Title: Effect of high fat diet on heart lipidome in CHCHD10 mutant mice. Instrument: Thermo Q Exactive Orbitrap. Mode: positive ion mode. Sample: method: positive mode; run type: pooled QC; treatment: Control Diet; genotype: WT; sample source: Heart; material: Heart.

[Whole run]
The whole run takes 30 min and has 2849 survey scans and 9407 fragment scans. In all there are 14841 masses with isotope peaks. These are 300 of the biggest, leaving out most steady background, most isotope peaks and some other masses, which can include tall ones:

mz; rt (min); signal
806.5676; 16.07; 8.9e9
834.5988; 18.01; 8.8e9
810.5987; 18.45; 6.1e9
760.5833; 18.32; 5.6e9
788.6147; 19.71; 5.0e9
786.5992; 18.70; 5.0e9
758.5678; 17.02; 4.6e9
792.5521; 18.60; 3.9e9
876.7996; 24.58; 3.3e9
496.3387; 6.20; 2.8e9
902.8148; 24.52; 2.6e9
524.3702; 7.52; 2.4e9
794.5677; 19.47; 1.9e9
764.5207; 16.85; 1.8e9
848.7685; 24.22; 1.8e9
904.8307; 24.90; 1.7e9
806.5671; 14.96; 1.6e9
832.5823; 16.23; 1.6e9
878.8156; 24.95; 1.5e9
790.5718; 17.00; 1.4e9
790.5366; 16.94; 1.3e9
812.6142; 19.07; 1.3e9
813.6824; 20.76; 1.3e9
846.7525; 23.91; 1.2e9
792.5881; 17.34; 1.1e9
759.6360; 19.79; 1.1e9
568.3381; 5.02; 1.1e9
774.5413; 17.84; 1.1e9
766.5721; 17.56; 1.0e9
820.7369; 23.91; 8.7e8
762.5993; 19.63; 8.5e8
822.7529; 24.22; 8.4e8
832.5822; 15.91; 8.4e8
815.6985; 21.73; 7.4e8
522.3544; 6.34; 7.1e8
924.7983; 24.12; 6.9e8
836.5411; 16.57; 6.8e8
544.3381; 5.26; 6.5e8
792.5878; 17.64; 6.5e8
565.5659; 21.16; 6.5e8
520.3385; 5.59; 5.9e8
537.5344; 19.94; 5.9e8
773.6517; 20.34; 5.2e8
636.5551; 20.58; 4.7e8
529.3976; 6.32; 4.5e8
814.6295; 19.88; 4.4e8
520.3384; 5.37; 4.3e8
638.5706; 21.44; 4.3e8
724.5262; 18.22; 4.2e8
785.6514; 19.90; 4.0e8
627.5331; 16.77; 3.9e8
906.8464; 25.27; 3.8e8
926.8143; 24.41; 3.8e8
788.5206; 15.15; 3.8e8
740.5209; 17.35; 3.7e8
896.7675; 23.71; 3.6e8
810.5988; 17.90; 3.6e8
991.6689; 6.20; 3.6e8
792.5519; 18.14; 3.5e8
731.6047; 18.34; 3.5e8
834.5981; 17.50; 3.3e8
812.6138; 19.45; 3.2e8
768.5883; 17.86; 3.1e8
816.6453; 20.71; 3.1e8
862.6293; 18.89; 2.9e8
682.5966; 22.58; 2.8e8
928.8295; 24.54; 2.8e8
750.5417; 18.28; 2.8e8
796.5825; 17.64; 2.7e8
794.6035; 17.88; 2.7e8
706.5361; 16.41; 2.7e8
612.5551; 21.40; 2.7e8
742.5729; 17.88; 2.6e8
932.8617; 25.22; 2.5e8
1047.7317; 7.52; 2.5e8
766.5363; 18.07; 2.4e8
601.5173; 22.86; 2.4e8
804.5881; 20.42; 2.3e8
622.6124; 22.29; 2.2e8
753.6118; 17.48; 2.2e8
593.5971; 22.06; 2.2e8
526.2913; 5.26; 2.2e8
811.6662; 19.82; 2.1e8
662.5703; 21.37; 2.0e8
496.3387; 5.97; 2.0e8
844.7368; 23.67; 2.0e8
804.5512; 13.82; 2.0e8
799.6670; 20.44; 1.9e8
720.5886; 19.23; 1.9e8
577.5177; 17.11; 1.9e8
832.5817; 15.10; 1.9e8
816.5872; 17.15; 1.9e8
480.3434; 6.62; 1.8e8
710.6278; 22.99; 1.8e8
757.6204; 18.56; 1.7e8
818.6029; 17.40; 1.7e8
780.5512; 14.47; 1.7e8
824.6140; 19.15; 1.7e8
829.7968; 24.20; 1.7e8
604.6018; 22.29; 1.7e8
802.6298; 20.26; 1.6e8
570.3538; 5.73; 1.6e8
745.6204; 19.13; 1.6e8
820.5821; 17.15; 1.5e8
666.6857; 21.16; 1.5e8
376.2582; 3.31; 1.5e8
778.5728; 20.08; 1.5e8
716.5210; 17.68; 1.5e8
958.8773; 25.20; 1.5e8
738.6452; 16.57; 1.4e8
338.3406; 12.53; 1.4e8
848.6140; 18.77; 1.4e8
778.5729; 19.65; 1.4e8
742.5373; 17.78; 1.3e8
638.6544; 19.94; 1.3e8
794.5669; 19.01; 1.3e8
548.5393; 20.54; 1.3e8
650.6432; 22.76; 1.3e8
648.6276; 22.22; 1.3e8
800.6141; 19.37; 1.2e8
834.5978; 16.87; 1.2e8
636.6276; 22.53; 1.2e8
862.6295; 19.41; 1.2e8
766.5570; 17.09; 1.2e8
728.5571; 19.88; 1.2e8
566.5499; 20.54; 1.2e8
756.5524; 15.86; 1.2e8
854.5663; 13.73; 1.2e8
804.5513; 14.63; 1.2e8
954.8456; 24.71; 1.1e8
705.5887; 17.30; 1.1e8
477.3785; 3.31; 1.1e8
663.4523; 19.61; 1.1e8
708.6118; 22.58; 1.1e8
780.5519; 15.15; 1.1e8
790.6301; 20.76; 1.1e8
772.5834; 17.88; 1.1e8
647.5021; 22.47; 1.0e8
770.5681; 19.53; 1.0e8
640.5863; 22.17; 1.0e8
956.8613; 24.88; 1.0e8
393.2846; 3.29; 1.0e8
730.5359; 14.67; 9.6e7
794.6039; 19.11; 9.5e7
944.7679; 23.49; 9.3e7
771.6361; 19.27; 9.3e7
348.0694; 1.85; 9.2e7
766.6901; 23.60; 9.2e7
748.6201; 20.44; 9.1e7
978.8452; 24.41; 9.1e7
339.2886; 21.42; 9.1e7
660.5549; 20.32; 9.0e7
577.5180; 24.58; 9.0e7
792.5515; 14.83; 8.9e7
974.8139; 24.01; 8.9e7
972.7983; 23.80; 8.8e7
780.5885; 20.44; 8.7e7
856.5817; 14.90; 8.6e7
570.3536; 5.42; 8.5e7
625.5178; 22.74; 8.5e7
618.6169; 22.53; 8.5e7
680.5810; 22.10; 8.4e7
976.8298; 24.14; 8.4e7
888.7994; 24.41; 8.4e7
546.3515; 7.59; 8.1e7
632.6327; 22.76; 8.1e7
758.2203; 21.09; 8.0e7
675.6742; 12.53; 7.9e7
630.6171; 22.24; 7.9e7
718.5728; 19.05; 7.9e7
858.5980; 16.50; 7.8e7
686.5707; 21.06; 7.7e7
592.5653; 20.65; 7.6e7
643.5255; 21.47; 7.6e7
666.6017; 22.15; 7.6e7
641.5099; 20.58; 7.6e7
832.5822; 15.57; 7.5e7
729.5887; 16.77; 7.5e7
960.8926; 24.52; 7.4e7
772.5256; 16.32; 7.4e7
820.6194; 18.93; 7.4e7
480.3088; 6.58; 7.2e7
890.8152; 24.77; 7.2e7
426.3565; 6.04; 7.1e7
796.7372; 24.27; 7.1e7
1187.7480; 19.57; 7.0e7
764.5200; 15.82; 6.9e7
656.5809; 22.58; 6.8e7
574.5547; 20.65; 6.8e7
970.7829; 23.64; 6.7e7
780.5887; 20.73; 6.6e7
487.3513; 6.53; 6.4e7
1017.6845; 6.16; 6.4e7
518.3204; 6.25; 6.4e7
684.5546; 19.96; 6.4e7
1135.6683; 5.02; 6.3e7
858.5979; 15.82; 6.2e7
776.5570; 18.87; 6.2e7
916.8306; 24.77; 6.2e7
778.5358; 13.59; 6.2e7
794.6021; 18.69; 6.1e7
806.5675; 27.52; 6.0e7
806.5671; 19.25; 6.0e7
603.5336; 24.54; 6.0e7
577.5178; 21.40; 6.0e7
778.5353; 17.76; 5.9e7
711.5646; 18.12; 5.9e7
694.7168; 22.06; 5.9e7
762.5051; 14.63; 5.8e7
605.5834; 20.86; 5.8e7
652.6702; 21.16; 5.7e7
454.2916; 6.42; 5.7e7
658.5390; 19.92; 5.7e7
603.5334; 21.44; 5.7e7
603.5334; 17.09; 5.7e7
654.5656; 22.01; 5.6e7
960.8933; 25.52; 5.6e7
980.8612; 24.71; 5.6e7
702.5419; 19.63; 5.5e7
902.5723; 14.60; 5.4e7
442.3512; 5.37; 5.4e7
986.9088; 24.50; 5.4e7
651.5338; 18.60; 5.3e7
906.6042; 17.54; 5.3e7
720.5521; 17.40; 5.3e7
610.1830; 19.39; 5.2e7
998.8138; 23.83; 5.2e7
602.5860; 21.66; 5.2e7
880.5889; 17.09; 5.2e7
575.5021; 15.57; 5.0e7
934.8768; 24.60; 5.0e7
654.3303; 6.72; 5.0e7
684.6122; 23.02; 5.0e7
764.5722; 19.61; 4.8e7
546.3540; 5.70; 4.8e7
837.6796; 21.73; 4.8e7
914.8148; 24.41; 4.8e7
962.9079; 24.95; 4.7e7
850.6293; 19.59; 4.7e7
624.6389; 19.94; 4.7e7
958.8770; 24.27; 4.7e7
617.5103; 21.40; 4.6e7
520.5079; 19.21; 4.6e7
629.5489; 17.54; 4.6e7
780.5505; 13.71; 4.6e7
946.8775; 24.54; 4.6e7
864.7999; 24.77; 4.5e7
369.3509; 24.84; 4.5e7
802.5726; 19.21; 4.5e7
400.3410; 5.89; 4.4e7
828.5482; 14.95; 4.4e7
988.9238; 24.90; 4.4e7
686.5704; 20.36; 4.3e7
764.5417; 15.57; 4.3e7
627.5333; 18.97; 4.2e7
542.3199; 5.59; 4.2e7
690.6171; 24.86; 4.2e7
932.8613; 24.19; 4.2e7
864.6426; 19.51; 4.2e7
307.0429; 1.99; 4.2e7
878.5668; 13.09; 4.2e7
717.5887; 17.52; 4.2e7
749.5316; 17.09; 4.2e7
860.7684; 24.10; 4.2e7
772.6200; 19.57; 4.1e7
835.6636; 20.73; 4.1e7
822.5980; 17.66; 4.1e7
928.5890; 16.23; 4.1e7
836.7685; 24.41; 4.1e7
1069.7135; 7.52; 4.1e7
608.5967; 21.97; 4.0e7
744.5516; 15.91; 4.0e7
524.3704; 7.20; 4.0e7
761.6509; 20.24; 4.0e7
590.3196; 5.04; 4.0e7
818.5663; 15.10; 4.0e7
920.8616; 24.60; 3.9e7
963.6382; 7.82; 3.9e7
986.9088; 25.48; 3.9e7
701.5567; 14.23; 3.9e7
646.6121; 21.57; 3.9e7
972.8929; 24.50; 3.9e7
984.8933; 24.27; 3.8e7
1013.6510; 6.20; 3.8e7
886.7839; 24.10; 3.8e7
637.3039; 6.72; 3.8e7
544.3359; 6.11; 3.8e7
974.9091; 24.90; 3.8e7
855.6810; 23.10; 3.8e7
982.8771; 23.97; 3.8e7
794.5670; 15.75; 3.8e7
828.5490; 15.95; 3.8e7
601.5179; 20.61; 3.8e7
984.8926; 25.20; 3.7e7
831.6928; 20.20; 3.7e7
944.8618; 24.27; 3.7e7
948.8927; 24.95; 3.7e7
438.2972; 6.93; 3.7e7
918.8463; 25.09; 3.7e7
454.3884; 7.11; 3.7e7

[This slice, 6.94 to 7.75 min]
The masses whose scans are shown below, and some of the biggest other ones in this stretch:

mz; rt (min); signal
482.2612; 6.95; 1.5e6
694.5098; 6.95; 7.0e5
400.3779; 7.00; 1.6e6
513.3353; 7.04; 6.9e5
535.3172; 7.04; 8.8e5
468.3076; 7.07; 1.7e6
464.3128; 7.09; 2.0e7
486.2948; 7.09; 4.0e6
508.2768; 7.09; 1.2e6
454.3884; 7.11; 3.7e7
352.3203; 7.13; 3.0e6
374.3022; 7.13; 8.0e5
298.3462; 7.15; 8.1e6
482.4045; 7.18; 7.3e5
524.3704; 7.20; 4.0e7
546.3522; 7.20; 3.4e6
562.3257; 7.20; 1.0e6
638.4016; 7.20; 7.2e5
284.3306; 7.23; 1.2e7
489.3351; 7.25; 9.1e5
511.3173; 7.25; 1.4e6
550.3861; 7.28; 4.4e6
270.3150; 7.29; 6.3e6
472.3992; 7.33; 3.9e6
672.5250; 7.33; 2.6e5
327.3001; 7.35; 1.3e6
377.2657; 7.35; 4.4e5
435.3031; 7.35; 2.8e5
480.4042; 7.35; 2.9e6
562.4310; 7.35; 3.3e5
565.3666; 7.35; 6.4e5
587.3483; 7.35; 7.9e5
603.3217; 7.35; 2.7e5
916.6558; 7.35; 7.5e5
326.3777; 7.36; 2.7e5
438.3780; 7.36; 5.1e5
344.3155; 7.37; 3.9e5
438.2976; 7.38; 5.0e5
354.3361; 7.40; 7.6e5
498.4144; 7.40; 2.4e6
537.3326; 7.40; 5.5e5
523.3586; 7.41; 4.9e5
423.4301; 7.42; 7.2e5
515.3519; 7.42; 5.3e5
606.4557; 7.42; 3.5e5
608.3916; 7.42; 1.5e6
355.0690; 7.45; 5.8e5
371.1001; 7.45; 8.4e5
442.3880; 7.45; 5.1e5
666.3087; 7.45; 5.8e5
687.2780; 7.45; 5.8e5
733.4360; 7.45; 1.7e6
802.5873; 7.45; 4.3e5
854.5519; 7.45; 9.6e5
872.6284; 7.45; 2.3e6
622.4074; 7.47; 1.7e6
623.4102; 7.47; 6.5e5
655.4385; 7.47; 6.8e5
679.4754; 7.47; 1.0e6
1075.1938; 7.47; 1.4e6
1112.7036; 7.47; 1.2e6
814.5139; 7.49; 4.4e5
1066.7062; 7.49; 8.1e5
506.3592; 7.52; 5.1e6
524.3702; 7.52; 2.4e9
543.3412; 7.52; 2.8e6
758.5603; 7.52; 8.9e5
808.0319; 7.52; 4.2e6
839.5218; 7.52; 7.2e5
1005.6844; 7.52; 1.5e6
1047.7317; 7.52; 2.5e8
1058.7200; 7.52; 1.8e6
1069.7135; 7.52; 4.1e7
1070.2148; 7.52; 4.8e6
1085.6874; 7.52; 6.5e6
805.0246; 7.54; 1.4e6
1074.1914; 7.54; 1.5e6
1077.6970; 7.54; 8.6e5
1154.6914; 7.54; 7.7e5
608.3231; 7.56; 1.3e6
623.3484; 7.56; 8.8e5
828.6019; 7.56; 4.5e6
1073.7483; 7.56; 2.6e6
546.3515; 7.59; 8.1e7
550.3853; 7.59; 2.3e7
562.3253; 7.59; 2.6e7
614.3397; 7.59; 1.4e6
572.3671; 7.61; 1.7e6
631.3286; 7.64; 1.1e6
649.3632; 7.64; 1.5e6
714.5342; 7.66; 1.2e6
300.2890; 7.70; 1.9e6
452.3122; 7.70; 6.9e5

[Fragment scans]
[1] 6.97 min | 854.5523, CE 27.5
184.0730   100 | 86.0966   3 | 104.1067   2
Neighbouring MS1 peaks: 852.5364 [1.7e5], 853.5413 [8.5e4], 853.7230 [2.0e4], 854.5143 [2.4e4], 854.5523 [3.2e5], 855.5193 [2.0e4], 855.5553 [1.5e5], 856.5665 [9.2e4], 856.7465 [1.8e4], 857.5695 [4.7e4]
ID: Ion formula probably C46H81NO11P+. (p = 0.72)

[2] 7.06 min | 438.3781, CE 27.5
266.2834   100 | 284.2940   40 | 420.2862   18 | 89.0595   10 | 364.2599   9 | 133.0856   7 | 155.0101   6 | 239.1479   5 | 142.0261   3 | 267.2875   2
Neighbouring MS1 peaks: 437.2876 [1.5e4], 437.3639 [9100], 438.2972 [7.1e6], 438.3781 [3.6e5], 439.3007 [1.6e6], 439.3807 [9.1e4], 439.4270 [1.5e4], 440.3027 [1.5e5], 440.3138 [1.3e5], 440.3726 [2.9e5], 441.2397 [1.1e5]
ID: Fragments with one fitting formula: 133.0856 C6H13O3+, 89.0595 C4H9O2+. The spectrum may be mixed.

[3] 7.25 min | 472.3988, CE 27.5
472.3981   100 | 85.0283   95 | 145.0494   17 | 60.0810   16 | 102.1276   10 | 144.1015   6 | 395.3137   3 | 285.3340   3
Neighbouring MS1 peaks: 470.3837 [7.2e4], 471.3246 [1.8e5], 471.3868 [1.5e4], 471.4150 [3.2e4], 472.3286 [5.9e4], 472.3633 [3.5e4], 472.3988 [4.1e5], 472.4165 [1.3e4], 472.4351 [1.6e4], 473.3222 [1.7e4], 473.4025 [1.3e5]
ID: Lipid: CAR 20:0;O (C27H53NO5, [M+H]+).
Peak assignments:
  60.0810 C3H10N+
  85.0283 C4H5O2+
  102.1276 C6H16N+
  144.1015 C7H14NO2+
  145.0494 C6H9O4+
  472.3981 precursor

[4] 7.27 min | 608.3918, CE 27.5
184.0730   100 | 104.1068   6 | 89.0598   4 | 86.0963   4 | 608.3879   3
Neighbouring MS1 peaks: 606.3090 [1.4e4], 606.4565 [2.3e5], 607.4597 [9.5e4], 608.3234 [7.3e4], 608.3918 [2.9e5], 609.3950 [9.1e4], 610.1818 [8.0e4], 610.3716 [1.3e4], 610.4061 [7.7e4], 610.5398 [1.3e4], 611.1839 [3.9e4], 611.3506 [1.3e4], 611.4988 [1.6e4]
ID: The ion is C30H59NO9P+. (p = 0.96). Class: Glycerophospholipids.
Peak assignments:
  104.1068 C5H14NO+
  608.3879 precursor

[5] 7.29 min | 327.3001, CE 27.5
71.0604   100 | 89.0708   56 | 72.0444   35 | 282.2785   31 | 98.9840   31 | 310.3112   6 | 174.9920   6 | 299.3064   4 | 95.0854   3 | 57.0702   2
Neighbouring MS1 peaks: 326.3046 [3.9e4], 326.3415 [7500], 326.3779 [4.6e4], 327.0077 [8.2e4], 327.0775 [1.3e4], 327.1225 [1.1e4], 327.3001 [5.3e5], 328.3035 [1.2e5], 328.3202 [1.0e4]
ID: Ion C19H39N2O2+, likely [M+H]+ of C19H38N2O2; structure open. (p = 0.92).
Structure candidates for C19H38N2O2 [M+H]+, most likely first:
  CCCCCCCCCCCCCCCC(=O)NCCNC=O (in silico), p=0.07
  N-(3-amino-3-oxopropyl)hexadecanamide, CCCCCCCCCCCCCCCC(=O)NCCC(N)=O, p=0.04
  not listed, p=0.89
Peak assignments:
  71.0604 C3H7N2+
  72.0444 C3H6NO+
  89.0708 C3H9N2O+
  282.2785 C18H36NO+
  299.3064 C18H39N2O+

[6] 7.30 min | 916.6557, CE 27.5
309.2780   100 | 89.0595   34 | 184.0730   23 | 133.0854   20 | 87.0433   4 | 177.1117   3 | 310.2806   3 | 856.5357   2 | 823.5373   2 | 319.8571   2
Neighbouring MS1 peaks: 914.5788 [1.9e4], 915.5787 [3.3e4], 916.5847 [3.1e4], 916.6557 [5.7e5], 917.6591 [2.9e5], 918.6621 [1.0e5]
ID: Likely CCCCCCCCC=CCCCCCCCC(=O)OCCOCCOCCOCCOCCOCCOCCOCCOCCOCCOCCOCCOCCOCCO or a close isomer (C46H90O16, [M+NH4]+). (p = 0.73).
Peak assignments:
  89.0595 C4H9O2+
  133.0854 C6H13O3+
  309.2780 C20H37O2+

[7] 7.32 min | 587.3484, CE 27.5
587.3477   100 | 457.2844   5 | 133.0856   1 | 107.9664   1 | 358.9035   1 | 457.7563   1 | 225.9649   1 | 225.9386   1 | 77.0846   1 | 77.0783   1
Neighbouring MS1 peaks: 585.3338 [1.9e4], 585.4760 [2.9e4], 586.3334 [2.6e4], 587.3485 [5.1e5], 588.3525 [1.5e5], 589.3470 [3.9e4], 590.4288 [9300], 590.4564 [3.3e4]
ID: Ion formula probably C31H52N2NaO5S+. A better scan would help confirm this. (p = 0.80).
Peak assignments:
  225.9649 C5H3N2NaO5S+•
  457.2844 C25H42N2NaO2S+
  587.3477 precursor

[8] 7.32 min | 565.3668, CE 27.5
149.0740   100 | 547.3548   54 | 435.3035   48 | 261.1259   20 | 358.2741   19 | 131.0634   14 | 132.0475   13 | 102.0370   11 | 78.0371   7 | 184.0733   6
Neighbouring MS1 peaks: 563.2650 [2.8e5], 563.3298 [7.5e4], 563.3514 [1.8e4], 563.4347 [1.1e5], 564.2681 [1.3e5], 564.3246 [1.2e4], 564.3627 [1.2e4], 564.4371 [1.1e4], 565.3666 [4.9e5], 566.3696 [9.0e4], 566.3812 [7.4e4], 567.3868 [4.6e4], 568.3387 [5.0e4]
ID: Comes out with scan 7, and together they fit one molecule, C31H52N2O5S, as [M+Na]+ there and [M+H]+ here. The ion is then C31H53N2O5S+.
Structure candidates for C31H52N2O5S [M+H]+, most likely first:
  CCCCCC=CCC=CCC=CCC=CCCCC(=O)SCCNC(=O)CCNC(=O)C(O)C(C)(C)CO (in silico), p=0.15
  not listed, p=0.85
Peak assignments:
  78.0371 C2H8NS+
  102.0370 C4H8NS+
  131.0634 C5H11N2S+
  132.0475 C5H10NOS+
  149.0740 C5H13N2OS+
  261.1259 C11H21N2O3S+
  358.2741 C23H36NO2+
  435.3035 C25H43N2O2S+
  547.3548 C31H51N2O4S+

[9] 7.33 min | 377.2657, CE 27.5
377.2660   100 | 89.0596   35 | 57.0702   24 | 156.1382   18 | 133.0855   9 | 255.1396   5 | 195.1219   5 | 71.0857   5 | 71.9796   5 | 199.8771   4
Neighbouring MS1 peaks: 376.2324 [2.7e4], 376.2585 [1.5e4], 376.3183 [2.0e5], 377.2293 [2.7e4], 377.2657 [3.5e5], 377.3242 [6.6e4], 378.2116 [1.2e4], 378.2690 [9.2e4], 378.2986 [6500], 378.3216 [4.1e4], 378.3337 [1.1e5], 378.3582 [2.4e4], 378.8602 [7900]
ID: Fragments with one fitting formula: 156.1382 C9H18NO+, 133.0855 C6H13O3+, 89.0596 C4H9O2+, 71.0857 C5H11+, 57.0702 C4H9+.

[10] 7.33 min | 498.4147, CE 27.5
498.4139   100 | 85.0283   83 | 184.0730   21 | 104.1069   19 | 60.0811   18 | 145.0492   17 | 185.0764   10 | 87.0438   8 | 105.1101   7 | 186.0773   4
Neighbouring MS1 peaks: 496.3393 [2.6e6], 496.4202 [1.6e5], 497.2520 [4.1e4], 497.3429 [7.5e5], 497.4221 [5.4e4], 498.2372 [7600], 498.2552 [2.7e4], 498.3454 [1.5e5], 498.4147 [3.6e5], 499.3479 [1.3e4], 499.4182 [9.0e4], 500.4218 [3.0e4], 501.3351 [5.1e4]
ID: Fragments are those of a acylcarnitine. Mass fits CAR 22:1;O, C29H55NO5, as [M+H]+. The places of the oxygens and of any double bond are not determined.
Peak assignments:
  60.0811 C3H10N+
  85.0283 C4H5O2+
  87.0438 C4H7O2+
  104.1069 C5H14NO+
  145.0492 C6H9O4+
  498.4139 precursor

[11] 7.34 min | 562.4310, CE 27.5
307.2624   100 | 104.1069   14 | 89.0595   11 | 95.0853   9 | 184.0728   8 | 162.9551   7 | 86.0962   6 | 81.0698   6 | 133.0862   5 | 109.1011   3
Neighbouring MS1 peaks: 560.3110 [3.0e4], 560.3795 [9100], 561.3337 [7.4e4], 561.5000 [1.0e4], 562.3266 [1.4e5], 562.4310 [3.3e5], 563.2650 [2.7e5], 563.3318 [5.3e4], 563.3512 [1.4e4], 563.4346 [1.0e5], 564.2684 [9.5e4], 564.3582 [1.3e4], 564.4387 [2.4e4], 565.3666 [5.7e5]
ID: Tentatively CCCCCC=CCC=CCCCCCCCC(=O)OCCOCCOCCOCCOCCOCCO or a related isomer (C30H56O8, [M+NH4]+). (p = 0.61). Class: Fatty Acyls.
Peak assignments:
  81.0698 C6H9+
  95.0853 C7H11+
  307.2624 C20H35O2+

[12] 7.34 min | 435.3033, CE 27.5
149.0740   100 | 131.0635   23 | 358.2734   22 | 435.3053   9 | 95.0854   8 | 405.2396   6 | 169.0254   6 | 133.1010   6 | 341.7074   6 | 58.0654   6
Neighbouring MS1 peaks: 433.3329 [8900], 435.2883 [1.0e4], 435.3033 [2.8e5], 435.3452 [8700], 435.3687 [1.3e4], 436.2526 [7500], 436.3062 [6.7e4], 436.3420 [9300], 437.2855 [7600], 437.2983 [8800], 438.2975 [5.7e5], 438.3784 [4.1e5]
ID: Comes out with scan 8, whose fragments include this mass, so it may be a piece broken off in the ion source. Going by this scan only: Fragments with one fitting formula: 133.1010 C10H13+, 95.0854 C7H11+, 58.0654 C3H8N+. Ranked ion formulas (unconfirmed): C25H43N2O2S+ 0.26.

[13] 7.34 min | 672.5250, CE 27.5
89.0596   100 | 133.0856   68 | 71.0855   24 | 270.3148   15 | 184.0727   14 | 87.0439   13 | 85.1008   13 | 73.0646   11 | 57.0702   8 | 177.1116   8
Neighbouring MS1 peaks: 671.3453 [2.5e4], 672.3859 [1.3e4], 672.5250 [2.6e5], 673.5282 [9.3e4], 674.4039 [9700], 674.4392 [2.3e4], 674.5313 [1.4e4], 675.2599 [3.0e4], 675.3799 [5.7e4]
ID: Tentatively CCCCCCCCCCCCCCOCCOCCOCCOCCOCCOCCOCCOCCOCCOCCO or a related isomer (C34H70O11, [M+NH4]+). (p = 0.59). Class: Organooxygen compounds.
Peak assignments:
  57.0702 C4H9+
  71.0855 C5H11+
  73.0646 C4H9O+
  85.1008 C6H13+
  87.0439 C4H7O2+
  89.0596 C4H9O2+
  133.0856 C6H13O3+
  177.1116 C8H17O4+
  270.3148 C18H40N+

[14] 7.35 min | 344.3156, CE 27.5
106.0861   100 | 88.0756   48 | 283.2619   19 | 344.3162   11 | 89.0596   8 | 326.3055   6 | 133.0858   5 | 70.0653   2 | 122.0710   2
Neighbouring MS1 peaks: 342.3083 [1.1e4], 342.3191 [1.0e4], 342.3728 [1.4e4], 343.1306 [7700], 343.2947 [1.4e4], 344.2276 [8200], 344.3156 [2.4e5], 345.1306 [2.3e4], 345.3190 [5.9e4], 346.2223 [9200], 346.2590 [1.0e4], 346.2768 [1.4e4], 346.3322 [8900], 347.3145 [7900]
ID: Likely N,N-bis(2-hydroxyethyl)hexadecanamide, CCCCCCCCCCCCCCCC(=O)N(CCO)CCO or a close isomer (C20H41NO3, [M+H]+). (p = 0.77). Class: Fatty Acyls.
Peak assignments:
  88.0756 C4H10NO+
  106.0861 C4H12NO2+
  283.2619 C18H35O2+
  326.3055 C20H40NO2+
  344.3162 precursor

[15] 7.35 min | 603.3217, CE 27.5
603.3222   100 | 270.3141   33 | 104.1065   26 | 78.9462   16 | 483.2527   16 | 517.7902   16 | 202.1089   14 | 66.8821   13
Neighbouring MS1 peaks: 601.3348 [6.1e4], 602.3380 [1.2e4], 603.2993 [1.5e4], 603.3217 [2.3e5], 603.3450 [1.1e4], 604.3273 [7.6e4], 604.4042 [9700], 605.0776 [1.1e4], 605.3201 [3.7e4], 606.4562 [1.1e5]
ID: Comes out with scan 8, and together they fit one molecule, C31H52N2O5S, as [M+H]+ there and [M+K]+ here. So this ion is probably C31H52KN2O5S+.
Peak assignments:
  104.1065 C5H14NO+
  202.1089 C12H14N2O+•
  270.3141 C18H40N+
  483.2527 C24H44KO5S+
  603.3222 precursor

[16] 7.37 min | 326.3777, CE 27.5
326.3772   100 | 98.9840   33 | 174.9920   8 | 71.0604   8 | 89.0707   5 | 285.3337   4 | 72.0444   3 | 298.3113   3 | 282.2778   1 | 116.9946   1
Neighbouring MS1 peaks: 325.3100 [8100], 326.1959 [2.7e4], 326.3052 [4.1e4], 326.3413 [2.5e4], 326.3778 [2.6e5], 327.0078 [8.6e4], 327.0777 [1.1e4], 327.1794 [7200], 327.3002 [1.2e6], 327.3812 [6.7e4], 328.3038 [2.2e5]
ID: Fragments with one fitting formula: 89.0707 C3H9N2O+, 72.0444 C3H6NO+, 71.0604 C3H7N2+.

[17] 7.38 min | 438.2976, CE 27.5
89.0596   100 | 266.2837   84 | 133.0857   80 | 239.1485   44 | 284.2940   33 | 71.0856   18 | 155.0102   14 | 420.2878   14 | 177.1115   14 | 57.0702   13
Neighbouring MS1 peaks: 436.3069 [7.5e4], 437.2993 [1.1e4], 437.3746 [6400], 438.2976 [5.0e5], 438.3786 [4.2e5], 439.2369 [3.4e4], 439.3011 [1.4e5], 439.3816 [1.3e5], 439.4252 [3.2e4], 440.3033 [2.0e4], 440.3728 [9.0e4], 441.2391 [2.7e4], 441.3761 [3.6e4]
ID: C21H44NO6P, [M+H]+: LPE O-16:1 or an isomer (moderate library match). (ether lysophosphatidylethanolamine).
Peak assignments:
  266.2837 C18H36N+
  284.2940 C18H38NO+

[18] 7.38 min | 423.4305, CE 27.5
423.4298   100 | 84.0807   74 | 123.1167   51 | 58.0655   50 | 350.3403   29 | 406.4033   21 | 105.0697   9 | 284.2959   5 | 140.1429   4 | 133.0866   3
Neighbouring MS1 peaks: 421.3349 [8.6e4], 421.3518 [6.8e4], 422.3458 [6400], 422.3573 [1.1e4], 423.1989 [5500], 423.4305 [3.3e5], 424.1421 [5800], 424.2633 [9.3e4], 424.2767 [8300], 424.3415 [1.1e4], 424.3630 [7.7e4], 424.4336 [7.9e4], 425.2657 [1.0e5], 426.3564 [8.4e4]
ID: Likely N-(2,2,6,6-tetramethylpiperidin-4-yl)octadecanamide, CCCCCCCCCCCCCCCCCC(=O)NC1CC(C)(C)NC(C)(C)C1 or a close isomer (C27H54N2O, [M+H]+). (p = 0.76). Class: Fatty Acyls.
Peak assignments:
  58.0655 C3H8N+
  84.0807 C5H10N+
  105.0697 C8H9+
  123.1167 C9H15+
  140.1429 C9H18N+
  350.3403 C23H44NO+
  406.4033 C27H52NO+
  423.4298 precursor

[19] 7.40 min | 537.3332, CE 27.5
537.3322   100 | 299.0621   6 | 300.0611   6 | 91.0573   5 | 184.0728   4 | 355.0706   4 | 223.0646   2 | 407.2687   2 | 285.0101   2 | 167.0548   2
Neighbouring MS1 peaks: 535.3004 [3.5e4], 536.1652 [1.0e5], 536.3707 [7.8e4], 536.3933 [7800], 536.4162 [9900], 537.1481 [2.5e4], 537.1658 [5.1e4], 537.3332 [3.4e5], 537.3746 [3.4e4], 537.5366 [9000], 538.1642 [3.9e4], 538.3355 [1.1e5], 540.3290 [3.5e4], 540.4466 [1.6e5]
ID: Likely siloxane background ion. (p = 0.95)

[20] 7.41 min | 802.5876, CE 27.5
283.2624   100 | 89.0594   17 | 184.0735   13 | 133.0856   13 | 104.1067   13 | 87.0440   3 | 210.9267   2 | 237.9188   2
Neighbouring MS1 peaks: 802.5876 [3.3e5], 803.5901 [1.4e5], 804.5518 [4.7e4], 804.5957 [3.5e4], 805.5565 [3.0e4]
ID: Tentatively CCCCCCCCCCCCCCCC(=O)OCCOCCOCCOCCOCCOCCOCCOCCOCCOCCOCCOCCO or a related isomer (C40H80O14, [M+NH4]+). (p = 0.70). Class: Fatty Acyls.
Peak assignments:
  89.0594 C4H9O2+
  133.0856 C6H13O3+
  283.2624 C18H35O2+

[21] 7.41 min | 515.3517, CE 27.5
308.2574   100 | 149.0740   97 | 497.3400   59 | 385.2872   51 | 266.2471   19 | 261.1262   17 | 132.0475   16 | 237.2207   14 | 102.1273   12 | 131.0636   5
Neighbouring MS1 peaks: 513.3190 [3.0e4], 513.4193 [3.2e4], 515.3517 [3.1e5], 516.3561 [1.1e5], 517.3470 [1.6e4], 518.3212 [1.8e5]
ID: Fragments with one fitting formula: 102.1273 C6H16N+. Ranked ion formulas (unconfirmed): C27H51N2O5S+ 0.25.

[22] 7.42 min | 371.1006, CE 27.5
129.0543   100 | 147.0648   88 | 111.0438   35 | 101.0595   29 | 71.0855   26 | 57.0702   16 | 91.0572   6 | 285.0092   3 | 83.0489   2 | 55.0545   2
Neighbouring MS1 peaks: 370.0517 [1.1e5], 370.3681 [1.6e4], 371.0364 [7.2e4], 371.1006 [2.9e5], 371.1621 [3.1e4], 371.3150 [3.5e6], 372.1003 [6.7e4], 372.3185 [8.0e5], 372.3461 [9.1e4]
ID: Reads as magnesium adduct ion (MgC11H23O12+). (p = 0.54) The spectrum may be mixed.

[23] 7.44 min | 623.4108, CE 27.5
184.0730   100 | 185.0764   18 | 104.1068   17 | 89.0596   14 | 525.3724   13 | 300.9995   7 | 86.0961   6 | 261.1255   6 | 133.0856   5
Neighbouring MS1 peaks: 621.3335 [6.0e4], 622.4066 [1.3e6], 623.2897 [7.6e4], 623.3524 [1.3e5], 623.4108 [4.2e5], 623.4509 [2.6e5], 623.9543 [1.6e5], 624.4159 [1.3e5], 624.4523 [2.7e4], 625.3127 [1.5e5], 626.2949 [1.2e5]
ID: Likely the lipid PC 23:1;O (C31H60NO9P, [M+H]+). The selected precursor is its M+1 isotope peak. (p = 0.75) The spectrum may be mixed.

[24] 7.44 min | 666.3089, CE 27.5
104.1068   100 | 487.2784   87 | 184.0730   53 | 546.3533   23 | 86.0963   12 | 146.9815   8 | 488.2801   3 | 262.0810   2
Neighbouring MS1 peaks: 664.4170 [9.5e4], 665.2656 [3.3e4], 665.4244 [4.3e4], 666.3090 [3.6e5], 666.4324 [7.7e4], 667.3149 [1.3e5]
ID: Fragments with one fitting formula: 104.1068 C5H14NO+, 86.0963 C5H12N+.

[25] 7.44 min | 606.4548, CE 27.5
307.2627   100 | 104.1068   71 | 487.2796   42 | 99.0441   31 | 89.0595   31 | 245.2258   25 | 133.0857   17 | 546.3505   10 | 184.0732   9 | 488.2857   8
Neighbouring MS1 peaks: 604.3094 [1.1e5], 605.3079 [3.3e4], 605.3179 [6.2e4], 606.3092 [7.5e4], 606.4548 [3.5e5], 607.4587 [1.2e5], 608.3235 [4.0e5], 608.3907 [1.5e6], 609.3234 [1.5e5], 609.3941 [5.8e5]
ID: Fragments with one fitting formula: 133.0857 C6H13O3+, 104.1068 C5H14NO+, 99.0441 C5H7O2+, 89.0595 C4H9O2+.

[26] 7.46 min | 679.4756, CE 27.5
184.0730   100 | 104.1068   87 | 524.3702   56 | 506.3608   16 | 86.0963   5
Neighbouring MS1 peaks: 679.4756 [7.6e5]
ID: Fragments with one fitting formula: 104.1068 C5H14NO+, 86.0963 C5H12N+.

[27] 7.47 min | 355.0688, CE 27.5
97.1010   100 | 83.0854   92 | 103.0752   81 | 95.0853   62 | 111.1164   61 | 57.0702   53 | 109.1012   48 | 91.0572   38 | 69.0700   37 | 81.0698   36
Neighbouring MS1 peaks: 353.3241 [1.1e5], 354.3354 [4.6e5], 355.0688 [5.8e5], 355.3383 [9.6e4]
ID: Fragments with one fitting formula: 111.1164 C8H15+, 109.1012 C8H13+, 103.0752 C5H11O2+, 97.1010 C7H13+, 95.0853 C7H11+, 83.0854 C6H11+, 81.0698 C6H9+, 69.0700 C5H9+, 57.0702 C4H9+.

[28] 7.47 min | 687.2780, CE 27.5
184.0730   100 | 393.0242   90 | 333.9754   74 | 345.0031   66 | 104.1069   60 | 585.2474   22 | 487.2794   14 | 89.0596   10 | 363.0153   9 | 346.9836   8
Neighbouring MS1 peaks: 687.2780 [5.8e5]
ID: Fragments with one fitting formula: 104.1069 C5H14NO+, 89.0596 C4H9O2+.

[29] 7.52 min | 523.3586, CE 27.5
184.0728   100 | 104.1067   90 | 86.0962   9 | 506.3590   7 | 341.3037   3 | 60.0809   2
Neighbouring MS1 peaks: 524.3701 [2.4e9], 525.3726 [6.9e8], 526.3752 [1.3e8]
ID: The ion is C26H53NO7P+. (p = 0.93) Class: Glycerophospholipids. The selected precursor is its M+1 isotope peak.

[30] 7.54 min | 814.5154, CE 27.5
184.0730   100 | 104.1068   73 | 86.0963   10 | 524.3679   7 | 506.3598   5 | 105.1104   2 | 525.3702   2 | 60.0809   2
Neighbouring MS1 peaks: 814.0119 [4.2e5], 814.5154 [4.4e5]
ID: Fragments with one fitting formula: 104.1068 C5H14NO+, 86.0963 C5H12N+.

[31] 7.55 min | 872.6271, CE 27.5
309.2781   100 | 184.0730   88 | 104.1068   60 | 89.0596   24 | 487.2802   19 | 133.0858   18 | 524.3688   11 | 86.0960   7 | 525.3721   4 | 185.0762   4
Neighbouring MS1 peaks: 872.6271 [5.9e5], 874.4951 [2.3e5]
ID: Fragments with one fitting formula: 133.0858 C6H13O3+, 104.1068 C5H14NO+, 89.0596 C4H9O2+, 86.0960 C5H12N+.

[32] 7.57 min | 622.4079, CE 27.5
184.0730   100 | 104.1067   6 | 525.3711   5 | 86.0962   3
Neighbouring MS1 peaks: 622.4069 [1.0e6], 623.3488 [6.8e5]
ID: Ion C31H61NO9P+, likely [M]+ of C31H61NO9P; structure open. (p = 0.92). Class: Glycerophospholipids.
Peak assignments:
  104.1067 C5H14NO+
  525.3711 C30H54O5P+

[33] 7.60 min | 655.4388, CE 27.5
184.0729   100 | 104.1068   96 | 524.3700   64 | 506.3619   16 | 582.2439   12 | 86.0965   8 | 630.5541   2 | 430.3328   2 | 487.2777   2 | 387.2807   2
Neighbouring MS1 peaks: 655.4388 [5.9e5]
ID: Fragments with one fitting formula: 104.1068 C5H14NO+, 86.0965 C5H12N+.

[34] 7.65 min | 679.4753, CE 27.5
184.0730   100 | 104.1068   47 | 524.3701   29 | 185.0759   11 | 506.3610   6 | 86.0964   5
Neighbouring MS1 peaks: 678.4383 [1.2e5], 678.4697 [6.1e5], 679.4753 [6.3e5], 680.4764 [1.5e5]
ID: Fragments with one fitting formula: 104.1068 C5H14NO+. Ranked ion formulas (unconfirmed): C33H68N4O8P+ 0.47.

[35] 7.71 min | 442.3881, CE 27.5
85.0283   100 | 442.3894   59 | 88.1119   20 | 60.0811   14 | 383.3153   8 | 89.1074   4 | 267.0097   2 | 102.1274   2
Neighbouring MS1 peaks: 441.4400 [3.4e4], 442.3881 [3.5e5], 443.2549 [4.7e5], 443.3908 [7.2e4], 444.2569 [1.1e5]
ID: Lipid: CAR 19:0 (C26H51NO4, [M+H]+).
Peak assignments:
  60.0811 C3H10N+
  85.0283 C4H5O2+
  88.1119 C5H14N+
  383.3153 C23H43O4+
  442.3894 precursor

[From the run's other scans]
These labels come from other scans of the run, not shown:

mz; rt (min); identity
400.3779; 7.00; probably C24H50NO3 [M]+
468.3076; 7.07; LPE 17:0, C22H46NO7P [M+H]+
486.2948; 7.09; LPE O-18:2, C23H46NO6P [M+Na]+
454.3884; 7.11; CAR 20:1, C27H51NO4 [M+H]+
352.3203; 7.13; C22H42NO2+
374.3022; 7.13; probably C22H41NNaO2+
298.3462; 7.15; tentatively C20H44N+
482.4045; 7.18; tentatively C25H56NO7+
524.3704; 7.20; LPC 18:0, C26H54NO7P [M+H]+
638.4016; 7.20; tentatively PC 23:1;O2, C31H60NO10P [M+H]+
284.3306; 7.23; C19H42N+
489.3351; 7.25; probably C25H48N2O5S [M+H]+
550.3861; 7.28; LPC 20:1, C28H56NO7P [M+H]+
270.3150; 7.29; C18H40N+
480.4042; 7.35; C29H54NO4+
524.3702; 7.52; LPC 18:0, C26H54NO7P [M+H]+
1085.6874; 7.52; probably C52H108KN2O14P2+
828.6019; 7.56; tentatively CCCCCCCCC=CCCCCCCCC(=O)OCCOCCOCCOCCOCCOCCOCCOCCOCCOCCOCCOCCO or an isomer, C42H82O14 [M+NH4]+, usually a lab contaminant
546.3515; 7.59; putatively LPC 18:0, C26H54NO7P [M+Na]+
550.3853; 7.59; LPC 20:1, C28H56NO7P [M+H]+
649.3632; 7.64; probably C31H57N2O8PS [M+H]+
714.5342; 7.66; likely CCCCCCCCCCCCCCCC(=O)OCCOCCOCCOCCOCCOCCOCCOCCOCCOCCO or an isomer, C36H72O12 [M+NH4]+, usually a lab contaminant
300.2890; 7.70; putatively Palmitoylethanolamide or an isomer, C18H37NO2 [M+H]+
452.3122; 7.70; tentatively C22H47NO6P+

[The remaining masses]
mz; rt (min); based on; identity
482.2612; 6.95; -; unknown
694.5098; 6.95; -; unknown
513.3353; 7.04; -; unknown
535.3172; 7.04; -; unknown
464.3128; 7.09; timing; probably [M+H]+ of the molecule that gives 486.2948 (LPE O-18:2)
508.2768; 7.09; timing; probably [M+2Na-H]+ of the molecule that gives 486.2948 (LPE O-18:2)
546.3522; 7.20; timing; probably [M+Na]+ of the molecule that gives 524.3704 (LPC 18:0)
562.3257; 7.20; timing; probably [M+K]+ of the molecule that gives 524.3704 (LPC 18:0)
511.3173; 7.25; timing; probably [M+Na]+ of the molecule that gives 489.3351 (C25H48N2O5S)
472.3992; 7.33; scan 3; CAR 20:0;O, C27H53NO5 [M+H]+
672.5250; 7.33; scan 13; tentatively CCCCCCCCCCCCCCOCCOCCOCCOCCOCCOCCOCCOCCOCCOCCO or an isomer, C34H70O11 [M+NH4]+, usually a lab contaminant
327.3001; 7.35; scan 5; probably C19H38N2O2 [M+H]+
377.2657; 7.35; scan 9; unknown
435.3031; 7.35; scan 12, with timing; probably an in-source fragment of the molecule that gives 565.3666 (C31H52N2O5S)
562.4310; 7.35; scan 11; tentatively CCCCCC=CCC=CCCCCCCCC(=O)OCCOCCOCCOCCOCCOCCO or an isomer, C30H56O8 [M+NH4]+, usually a lab contaminant
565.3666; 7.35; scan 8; probably C31H52N2O5S [M+H]+
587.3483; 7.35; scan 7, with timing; probably [M+Na]+ of the molecule that gives 565.3666 (C31H52N2O5S)
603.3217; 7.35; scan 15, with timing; probably [M+K]+ of the molecule that gives 565.3666 (C31H52N2O5S)
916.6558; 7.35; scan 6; likely CCCCCCCCC=CCCCCCCCC(=O)OCCOCCOCCOCCOCCOCCOCCOCCOCCOCCOCCOCCOCCOCCO or an isomer, C46H90O16 [M+NH4]+, usually a lab contaminant
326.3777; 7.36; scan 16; unknown
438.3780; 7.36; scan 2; unknown
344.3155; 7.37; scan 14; likely N,N-bis(2-hydroxyethyl)hexadecanamide or an isomer, C20H41NO3 [M+H]+, usually a lab contaminant
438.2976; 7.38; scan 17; tentatively LPE O-16:1 or an isomer, C21H44NO6P [M+H]+
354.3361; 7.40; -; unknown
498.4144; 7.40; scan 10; CAR 22:1;O, C29H55NO5 [M+H]+
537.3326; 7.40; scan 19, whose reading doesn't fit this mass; unknown
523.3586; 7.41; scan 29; perhaps an isotope peak of C26H53NO7P+
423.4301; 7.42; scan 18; likely N-(2,2,6,6-tetramethylpiperidin-4-yl)octadecanamide or an isomer, C27H54N2O [M+H]+, usually a lab contaminant
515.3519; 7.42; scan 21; unknown
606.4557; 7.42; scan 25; unknown
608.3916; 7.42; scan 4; C30H59NO9P+
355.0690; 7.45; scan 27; unknown
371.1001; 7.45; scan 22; probably a magnesium adduct ion
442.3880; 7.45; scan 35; CAR 19:0, C26H51NO4 [M+H]+
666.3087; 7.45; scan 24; unknown
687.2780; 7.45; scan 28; unknown
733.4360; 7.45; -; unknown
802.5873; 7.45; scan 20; tentatively CCCCCCCCCCCCCCCC(=O)OCCOCCOCCOCCOCCOCCOCCOCCOCCOCCOCCOCCO or an isomer, C40H80O14 [M+NH4]+, usually a lab contaminant
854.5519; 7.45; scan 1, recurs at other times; tentatively C46H81NO11P+ (perhaps background, or a peak's tail)
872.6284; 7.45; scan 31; unknown
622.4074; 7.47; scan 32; probably C31H61NO9P [M]+
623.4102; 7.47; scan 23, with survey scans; probably an isotope peak of 622.4074
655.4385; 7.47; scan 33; unknown
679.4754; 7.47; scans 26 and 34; unknown
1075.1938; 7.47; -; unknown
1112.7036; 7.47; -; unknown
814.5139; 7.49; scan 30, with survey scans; probably an isotope peak of 814.0105
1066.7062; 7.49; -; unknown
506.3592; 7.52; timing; probably [M+H-H2O]+ of the molecule that gives 524.3702 (LPC 18:0)
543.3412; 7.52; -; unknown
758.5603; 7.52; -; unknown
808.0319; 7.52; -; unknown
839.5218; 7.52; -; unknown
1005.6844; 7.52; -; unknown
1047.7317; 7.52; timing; probably [2M+H]+ of the molecule that gives 524.3702 (LPC 18:0)
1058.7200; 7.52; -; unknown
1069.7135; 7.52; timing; probably [2M+Na]+ of the molecule that gives 524.3702 (LPC 18:0)
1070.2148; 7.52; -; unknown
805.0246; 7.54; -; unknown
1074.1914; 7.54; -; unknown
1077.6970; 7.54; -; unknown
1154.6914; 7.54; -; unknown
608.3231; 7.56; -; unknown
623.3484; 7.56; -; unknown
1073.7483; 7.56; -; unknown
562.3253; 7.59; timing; probably [M+K]+ of the molecule that gives 546.3515 (putatively LPC 18:0)
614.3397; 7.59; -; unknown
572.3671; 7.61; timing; probably [M+Na]+ of the molecule that gives 550.3853 (LPC 20:1)
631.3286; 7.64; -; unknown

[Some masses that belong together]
- At 7.09 min, 3 masses probably come from one molecule, LPE O-18:2 (C23H46NO6P): 486.2948 [M+Na]+, 464.3128 [M+H]+ and 508.2768 [M+2Na-H]+.
- At 7.20 min, 3 masses probably come from one molecule, LPC 18:0 (C26H54NO7P): 524.3704 [M+H]+, 546.3522 [M+Na]+ and 562.3257 [M+K]+.
- At 7.25 min, 2 masses probably come from one molecule, C25H48N2O5S: 489.3351 [M+H]+ and 511.3173 [M+Na]+.
- At 7.35 min, 4 masses probably come from one molecule, C31H52N2O5S: 565.3666 [M+H]+, 587.3483 [M+Na]+, 603.3217 [M+K]+ and 435.3031 fragment.
- At 7.52 min, 4 masses probably come from one molecule, LPC 18:0 (C26H54NO7P): 524.3702 [M+H]+, 506.3592 [M+H-H2O]+, 1047.7317 [2M+H]+ and 1069.7135 [2M+Na]+.
- At 7.59 min, 2 masses probably come from one molecule, putatively LPC 18:0 (C26H54NO7P): 546.3515 [M+Na]+ and 562.3253 [M+K]+.
- At 7.59 min, 2 masses probably come from one molecule, LPC 20:1 (C28H56NO7P): 550.3853 [M+H]+ and 572.3671 [M+Na]+.